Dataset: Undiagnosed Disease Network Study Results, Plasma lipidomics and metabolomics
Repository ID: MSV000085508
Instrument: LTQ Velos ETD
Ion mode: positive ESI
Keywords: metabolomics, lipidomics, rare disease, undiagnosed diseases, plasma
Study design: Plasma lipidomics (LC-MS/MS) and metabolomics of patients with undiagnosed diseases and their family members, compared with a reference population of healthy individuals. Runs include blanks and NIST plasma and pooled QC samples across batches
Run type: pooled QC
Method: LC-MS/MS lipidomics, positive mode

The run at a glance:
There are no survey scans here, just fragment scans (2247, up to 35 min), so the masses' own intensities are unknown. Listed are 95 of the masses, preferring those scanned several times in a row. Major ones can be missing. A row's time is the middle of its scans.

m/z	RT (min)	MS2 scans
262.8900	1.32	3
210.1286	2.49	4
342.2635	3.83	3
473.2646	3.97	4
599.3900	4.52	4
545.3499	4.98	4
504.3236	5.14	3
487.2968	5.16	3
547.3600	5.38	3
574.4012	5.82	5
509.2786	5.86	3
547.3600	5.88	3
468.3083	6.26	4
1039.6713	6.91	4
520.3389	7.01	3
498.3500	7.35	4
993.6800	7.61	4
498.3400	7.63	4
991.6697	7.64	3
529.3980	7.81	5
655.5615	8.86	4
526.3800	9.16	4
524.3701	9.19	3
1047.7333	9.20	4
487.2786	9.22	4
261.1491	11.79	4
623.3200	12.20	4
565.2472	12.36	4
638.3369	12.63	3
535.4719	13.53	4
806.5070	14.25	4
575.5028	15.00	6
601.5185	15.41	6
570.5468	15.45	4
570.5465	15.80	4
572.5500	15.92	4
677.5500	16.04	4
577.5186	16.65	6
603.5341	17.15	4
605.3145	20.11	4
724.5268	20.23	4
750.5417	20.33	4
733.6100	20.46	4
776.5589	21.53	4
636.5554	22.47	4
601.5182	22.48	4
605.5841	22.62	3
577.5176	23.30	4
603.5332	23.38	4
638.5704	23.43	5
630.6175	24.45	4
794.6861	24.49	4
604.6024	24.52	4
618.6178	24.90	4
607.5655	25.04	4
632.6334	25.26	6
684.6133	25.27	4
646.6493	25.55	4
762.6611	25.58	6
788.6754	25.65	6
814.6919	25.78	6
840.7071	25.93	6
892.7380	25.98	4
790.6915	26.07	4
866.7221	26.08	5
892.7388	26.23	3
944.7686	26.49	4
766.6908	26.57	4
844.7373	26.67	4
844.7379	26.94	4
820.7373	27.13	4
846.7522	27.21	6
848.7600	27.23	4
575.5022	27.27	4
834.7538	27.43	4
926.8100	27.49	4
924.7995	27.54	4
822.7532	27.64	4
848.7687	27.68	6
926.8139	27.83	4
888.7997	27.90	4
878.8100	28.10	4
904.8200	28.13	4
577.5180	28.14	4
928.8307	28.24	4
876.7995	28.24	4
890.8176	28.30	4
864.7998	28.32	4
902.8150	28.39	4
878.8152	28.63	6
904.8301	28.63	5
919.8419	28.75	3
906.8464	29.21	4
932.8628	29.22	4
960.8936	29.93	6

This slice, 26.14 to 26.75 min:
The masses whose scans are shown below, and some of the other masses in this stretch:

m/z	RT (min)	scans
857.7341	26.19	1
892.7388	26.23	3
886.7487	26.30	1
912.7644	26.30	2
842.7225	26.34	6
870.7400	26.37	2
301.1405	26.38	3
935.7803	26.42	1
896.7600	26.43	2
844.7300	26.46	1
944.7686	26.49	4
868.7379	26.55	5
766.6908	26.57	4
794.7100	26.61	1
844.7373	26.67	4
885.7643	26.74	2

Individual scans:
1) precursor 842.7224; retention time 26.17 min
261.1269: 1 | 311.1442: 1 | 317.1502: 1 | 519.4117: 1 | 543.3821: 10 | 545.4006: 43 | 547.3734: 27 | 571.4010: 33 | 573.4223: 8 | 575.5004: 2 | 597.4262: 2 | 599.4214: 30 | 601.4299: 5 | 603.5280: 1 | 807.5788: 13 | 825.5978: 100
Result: Ion formula C53H96NO6+; adduct and structure open. A better scan would help confirm this. Some main peaks are unassigned, so the spectrum may be mixed.

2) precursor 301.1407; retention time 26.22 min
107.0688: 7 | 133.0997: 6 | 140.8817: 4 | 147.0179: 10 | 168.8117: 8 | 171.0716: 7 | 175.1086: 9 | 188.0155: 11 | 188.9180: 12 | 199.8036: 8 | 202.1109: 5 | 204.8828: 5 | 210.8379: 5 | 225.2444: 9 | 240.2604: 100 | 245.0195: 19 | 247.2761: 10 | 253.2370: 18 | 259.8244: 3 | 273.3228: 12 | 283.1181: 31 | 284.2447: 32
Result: Tentative composition C16H22NaO4+. A better scan would help confirm this. Some main peaks are unassigned, so the spectrum may be mixed.

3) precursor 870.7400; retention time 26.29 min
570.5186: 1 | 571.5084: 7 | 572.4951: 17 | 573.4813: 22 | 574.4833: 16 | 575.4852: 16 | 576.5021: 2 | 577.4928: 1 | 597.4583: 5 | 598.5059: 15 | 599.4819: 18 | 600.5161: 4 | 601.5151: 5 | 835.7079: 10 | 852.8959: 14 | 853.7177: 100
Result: Tentative composition C55H98NO6+. The selected precursor is its M+2 isotope peak.

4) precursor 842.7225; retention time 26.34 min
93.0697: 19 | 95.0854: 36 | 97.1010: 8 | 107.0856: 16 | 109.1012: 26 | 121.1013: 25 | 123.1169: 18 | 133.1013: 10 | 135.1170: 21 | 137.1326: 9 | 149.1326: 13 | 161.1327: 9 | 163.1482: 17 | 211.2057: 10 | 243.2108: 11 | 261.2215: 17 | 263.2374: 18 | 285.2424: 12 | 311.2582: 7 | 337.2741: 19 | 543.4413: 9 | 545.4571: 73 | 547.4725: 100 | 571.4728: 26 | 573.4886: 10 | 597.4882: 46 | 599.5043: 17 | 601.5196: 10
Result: Level 3: TG 50:5 | C53H92O6 | [M+NH4]+.
Peaks:
- 93.0697 C7H9+
- 95.0854 C7H11+
- 97.1010 C7H13+
- 107.0856 C8H11+
- 109.1012 C8H13+
- 121.1013 C9H13+
- 123.1169 C9H15+
- 133.1013 C10H13+
- 135.1170 C10H15+
- 137.1326 C10H17+
- 149.1326 C11H17+
- 161.1327 C12H17+
- 163.1482 C12H19+
- 211.2057 C14H27O+
- 243.2108 C18H27+
- 261.2215 C18H29O+
- 263.2374 C18H31O+
- 285.2424 C17H33O3+
- 311.2582 C19H35O3+
- 337.2741 C21H37O3+
- 543.4413 C35H59O4+
- 545.4571 C35H61O4+
- 547.4725 C35H63O4+
- 571.4728 C37H63O4+
- 573.4886 C37H65O4+
- 597.4882 C39H65O4+
- 599.5043 C39H67O4+
- 601.5196 C39H69O4+

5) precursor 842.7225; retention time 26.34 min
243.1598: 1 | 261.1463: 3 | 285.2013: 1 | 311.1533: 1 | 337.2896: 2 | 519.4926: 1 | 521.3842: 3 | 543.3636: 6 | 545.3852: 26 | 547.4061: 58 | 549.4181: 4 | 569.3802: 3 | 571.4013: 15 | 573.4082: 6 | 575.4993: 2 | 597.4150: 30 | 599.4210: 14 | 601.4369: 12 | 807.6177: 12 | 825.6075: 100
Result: Ion formula C53H96NO6+; adduct and structure open. A better scan would help confirm this. Some main peaks are unassigned, so the spectrum may be mixed.

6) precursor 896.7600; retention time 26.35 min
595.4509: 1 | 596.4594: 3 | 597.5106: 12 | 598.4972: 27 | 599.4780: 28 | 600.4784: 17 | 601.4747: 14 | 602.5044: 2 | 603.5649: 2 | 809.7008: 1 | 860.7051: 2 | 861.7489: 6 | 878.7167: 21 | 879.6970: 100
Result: Ion formula C57H100NO6+; adduct and structure open. The selected precursor is its M+2 isotope peak.

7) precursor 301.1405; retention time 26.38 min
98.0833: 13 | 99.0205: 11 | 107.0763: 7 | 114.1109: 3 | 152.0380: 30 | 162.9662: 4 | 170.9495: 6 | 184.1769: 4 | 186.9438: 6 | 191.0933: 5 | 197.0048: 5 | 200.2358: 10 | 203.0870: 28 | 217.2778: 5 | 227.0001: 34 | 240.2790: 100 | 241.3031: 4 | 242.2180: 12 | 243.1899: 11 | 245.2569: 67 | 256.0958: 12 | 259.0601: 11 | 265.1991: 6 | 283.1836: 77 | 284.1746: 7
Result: Tentative composition C16H22NaO4+. A better scan would help confirm this. Some main peaks are unassigned, so the spectrum may be mixed.

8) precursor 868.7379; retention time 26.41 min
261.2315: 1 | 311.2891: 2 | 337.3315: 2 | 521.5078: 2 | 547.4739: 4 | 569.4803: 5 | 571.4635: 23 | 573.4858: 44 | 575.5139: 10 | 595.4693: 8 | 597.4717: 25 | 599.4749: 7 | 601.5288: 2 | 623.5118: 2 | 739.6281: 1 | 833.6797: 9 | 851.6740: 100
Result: Level 3: TG 52:6 | C55H94O6 | [M+NH4]+.
Peaks:
- 547.4739 C35H63O4+
- 573.4858 C37H65O4+

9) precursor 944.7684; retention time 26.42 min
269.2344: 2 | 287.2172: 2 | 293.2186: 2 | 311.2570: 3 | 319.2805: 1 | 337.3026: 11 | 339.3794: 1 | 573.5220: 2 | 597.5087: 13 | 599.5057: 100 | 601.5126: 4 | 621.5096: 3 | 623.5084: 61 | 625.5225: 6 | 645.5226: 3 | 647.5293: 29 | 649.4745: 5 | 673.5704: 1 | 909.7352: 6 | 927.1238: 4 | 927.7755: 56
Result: Tentative composition C61H102NO6+.
Peaks:
- 597.5087 C36H69O6+
- 599.5057 C39H67O4+
- 623.5084 C44H65NO+•
- 647.5293 C43H69NO3+•
- 909.7352 C61H97O5+ loss of H2O + NH3

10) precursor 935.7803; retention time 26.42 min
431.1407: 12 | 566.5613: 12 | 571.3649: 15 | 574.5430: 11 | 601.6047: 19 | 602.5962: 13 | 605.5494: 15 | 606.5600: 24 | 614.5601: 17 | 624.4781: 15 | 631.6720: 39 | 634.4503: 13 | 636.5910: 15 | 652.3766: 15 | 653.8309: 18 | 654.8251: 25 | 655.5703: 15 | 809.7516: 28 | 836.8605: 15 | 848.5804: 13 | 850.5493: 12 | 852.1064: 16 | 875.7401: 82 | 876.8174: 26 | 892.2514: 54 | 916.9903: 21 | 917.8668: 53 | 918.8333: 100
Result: Tentative composition C59H103N2O6+. Another ion of the same compound would help confirm this.

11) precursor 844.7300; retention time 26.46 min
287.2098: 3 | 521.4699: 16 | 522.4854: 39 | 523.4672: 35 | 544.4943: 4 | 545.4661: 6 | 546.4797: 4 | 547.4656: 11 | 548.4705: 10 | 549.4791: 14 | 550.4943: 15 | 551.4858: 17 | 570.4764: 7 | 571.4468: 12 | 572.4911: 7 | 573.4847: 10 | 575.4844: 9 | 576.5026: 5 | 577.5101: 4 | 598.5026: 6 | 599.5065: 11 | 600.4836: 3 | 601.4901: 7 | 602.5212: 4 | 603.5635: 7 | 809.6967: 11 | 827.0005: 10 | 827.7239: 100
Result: Tentative composition C53H96NO6+. The selected precursor is its M+2 isotope peak.

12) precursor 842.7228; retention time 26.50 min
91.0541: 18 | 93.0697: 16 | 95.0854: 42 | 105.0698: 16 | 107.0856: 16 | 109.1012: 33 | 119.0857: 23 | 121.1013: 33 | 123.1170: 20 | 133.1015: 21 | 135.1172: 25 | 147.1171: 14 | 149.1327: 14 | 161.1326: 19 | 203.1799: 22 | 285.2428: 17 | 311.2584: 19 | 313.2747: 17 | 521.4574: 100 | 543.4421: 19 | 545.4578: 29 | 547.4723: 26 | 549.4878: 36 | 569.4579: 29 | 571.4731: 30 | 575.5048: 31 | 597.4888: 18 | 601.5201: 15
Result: Lipid: TG 50:5 (C53H92O6, [M+NH4]+).
Peaks:
- 91.0541 C7H7+
- 93.0697 C7H9+
- 95.0854 C7H11+
- 105.0698 C8H9+
- 107.0856 C8H11+
- 109.1012 C8H13+
- 119.0857 C9H11+
- 121.1013 C9H13+
- 123.1170 C9H15+
- 133.1015 C10H13+
- 135.1172 C10H15+
- 147.1171 C11H15+
- 149.1327 C11H17+
- 161.1326 C12H17+
- 203.1799 C15H23+
- 285.2428 C17H33O3+
- 311.2584 C19H35O3+
- 313.2747 C19H37O3+
- 521.4574 C33H61O4+
- 543.4421 C35H59O4+
- 545.4578 C35H61O4+
- 547.4723 C35H63O4+
- 549.4878 C35H65O4+
- 569.4579 C37H61O4+
- 571.4731 C37H63O4+
- 575.5048 C37H67O4+
- 597.4888 C39H65O4+
- 601.5201 C39H69O4+

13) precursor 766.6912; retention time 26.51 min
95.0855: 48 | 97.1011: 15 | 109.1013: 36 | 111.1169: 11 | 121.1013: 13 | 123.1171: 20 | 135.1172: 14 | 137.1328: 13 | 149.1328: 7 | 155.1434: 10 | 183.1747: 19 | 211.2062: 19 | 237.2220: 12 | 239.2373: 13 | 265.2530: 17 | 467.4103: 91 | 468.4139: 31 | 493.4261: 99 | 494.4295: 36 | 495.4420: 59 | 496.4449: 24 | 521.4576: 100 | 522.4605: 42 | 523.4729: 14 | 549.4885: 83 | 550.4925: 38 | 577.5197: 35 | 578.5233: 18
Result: triacylglycerol; TG 44:1; C47H88O6; [M+NH4]+.
Peaks:
- 95.0855 C7H11+
- 97.1011 C7H13+
- 109.1013 C8H13+
- 111.1169 C8H15+
- 121.1013 C9H13+
- 123.1171 C9H15+
- 135.1172 C10H15+
- 137.1328 C10H17+
- 149.1328 C11H17+
- 155.1434 C10H19O+
- 183.1747 C12H23O+
- 211.2062 C14H27O+
- 237.2220 C16H29O+
- 239.2373 C16H31O+
- 265.2530 C18H33O+
- 467.4103 C29H55O4+
- 493.4261 C31H57O4+
- 495.4420 C31H59O4+
- 521.4576 C33H61O4+
- 523.4729 C33H63O4+
- 549.4885 C35H65O4+
- 577.5197 C37H69O4+

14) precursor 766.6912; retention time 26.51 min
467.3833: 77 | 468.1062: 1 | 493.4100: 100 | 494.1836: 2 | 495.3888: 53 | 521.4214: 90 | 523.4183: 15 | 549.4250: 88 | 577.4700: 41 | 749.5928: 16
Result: Tentative composition C47H92NO6+. Some main peaks are unassigned, so the spectrum may be mixed.

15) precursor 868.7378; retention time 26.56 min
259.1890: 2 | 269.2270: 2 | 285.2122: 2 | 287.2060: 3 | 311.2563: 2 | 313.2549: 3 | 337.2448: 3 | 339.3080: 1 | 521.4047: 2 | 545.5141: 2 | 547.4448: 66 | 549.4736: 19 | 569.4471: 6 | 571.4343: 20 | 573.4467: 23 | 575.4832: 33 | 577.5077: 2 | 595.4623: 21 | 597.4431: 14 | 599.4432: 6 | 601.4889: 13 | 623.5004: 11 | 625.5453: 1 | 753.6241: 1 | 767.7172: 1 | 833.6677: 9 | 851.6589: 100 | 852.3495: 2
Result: Tentative composition C55H98NO6+. Some main peaks are unassigned, so the spectrum may be mixed.

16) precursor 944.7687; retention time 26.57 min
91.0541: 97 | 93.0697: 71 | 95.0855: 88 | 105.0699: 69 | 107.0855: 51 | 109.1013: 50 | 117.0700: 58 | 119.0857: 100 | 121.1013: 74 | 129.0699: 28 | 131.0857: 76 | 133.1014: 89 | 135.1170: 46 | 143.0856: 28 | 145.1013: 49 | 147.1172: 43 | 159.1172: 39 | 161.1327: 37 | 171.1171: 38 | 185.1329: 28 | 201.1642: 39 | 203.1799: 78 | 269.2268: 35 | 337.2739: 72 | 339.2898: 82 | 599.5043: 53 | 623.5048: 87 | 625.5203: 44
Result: [M+NH4]+ of TG 58:10, C61H98O6 (rule-based lipid annotation). Sum composition; the individual chains are not resolved.
Peaks:
- 91.0541 C7H7+
- 93.0697 C7H9+
- 95.0855 C7H11+
- 105.0699 C8H9+
- 107.0855 C8H11+
- 109.1013 C8H13+
- 117.0700 C9H9+
- 119.0857 C9H11+
- 121.1013 C9H13+
- 129.0699 C10H9+
- 131.0857 C10H11+
- 133.1014 C10H13+
- 135.1170 C10H15+
- 143.0856 C11H11+
- 145.1013 C11H13+
- 147.1172 C11H15+
- 159.1172 C12H15+
- 161.1327 C12H17+
- 171.1171 C13H15+
- 185.1329 C14H17+
- 201.1642 C15H21+
- 203.1799 C15H23+
- 269.2268 C20H29+
- 337.2739 C21H37O3+
- 339.2898 C21H39O3+
- 599.5043 C39H67O4+
- 623.5048 C41H67O4+
- 625.5203 C41H69O4+

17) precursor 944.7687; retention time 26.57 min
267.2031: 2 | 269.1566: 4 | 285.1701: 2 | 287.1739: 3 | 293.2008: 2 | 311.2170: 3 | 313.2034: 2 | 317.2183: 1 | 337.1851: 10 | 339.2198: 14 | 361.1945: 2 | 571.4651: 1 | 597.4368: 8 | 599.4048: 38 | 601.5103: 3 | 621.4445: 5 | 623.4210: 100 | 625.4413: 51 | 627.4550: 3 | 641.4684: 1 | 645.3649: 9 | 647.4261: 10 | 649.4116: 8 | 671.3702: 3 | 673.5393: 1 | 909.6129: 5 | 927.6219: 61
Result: Tentative composition C61H102NO6+.

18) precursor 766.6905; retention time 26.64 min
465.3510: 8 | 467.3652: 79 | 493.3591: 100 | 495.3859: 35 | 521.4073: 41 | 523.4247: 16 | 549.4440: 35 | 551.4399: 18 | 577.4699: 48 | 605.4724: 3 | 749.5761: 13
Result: Tentative composition C47H92NO6+. A better scan would help confirm this. Some main peaks are unassigned, so the spectrum may be mixed.

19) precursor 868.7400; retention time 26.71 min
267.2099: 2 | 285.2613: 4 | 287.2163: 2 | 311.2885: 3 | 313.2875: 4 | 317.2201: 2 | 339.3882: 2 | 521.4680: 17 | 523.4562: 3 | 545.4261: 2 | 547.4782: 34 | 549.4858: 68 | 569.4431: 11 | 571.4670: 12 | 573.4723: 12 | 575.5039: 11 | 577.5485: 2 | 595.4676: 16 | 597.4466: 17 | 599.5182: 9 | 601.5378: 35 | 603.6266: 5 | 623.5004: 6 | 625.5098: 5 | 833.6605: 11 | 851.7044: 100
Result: Ion formula C55H98NO6+; adduct and structure open. A better scan would help confirm this.

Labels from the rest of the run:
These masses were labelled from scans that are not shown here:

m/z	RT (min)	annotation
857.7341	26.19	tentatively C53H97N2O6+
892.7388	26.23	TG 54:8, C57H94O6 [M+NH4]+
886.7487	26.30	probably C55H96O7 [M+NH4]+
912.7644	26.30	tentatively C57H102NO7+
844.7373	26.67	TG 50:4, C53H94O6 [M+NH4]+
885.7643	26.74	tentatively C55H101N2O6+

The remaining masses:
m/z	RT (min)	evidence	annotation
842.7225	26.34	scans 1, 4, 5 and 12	TG 50:5, C53H92O6 [M+NH4]+
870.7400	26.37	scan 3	perhaps an isotope peak of C55H98NO6+
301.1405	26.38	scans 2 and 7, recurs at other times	tentatively C16H22NaO4+ (the spectrum may be mixed) (perhaps background, or a peak's tail)
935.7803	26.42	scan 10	tentatively C59H103N2O6+
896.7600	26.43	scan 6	perhaps an isotope peak of C57H100NO6+
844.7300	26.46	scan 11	perhaps an isotope peak of C53H96NO6+
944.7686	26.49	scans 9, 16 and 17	TG 58:10, C61H98O6 [M+NH4]+
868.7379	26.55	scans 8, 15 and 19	TG 52:6, C55H94O6 [M+NH4]+
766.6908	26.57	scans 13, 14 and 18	TG 44:1, C47H88O6 [M+NH4]+
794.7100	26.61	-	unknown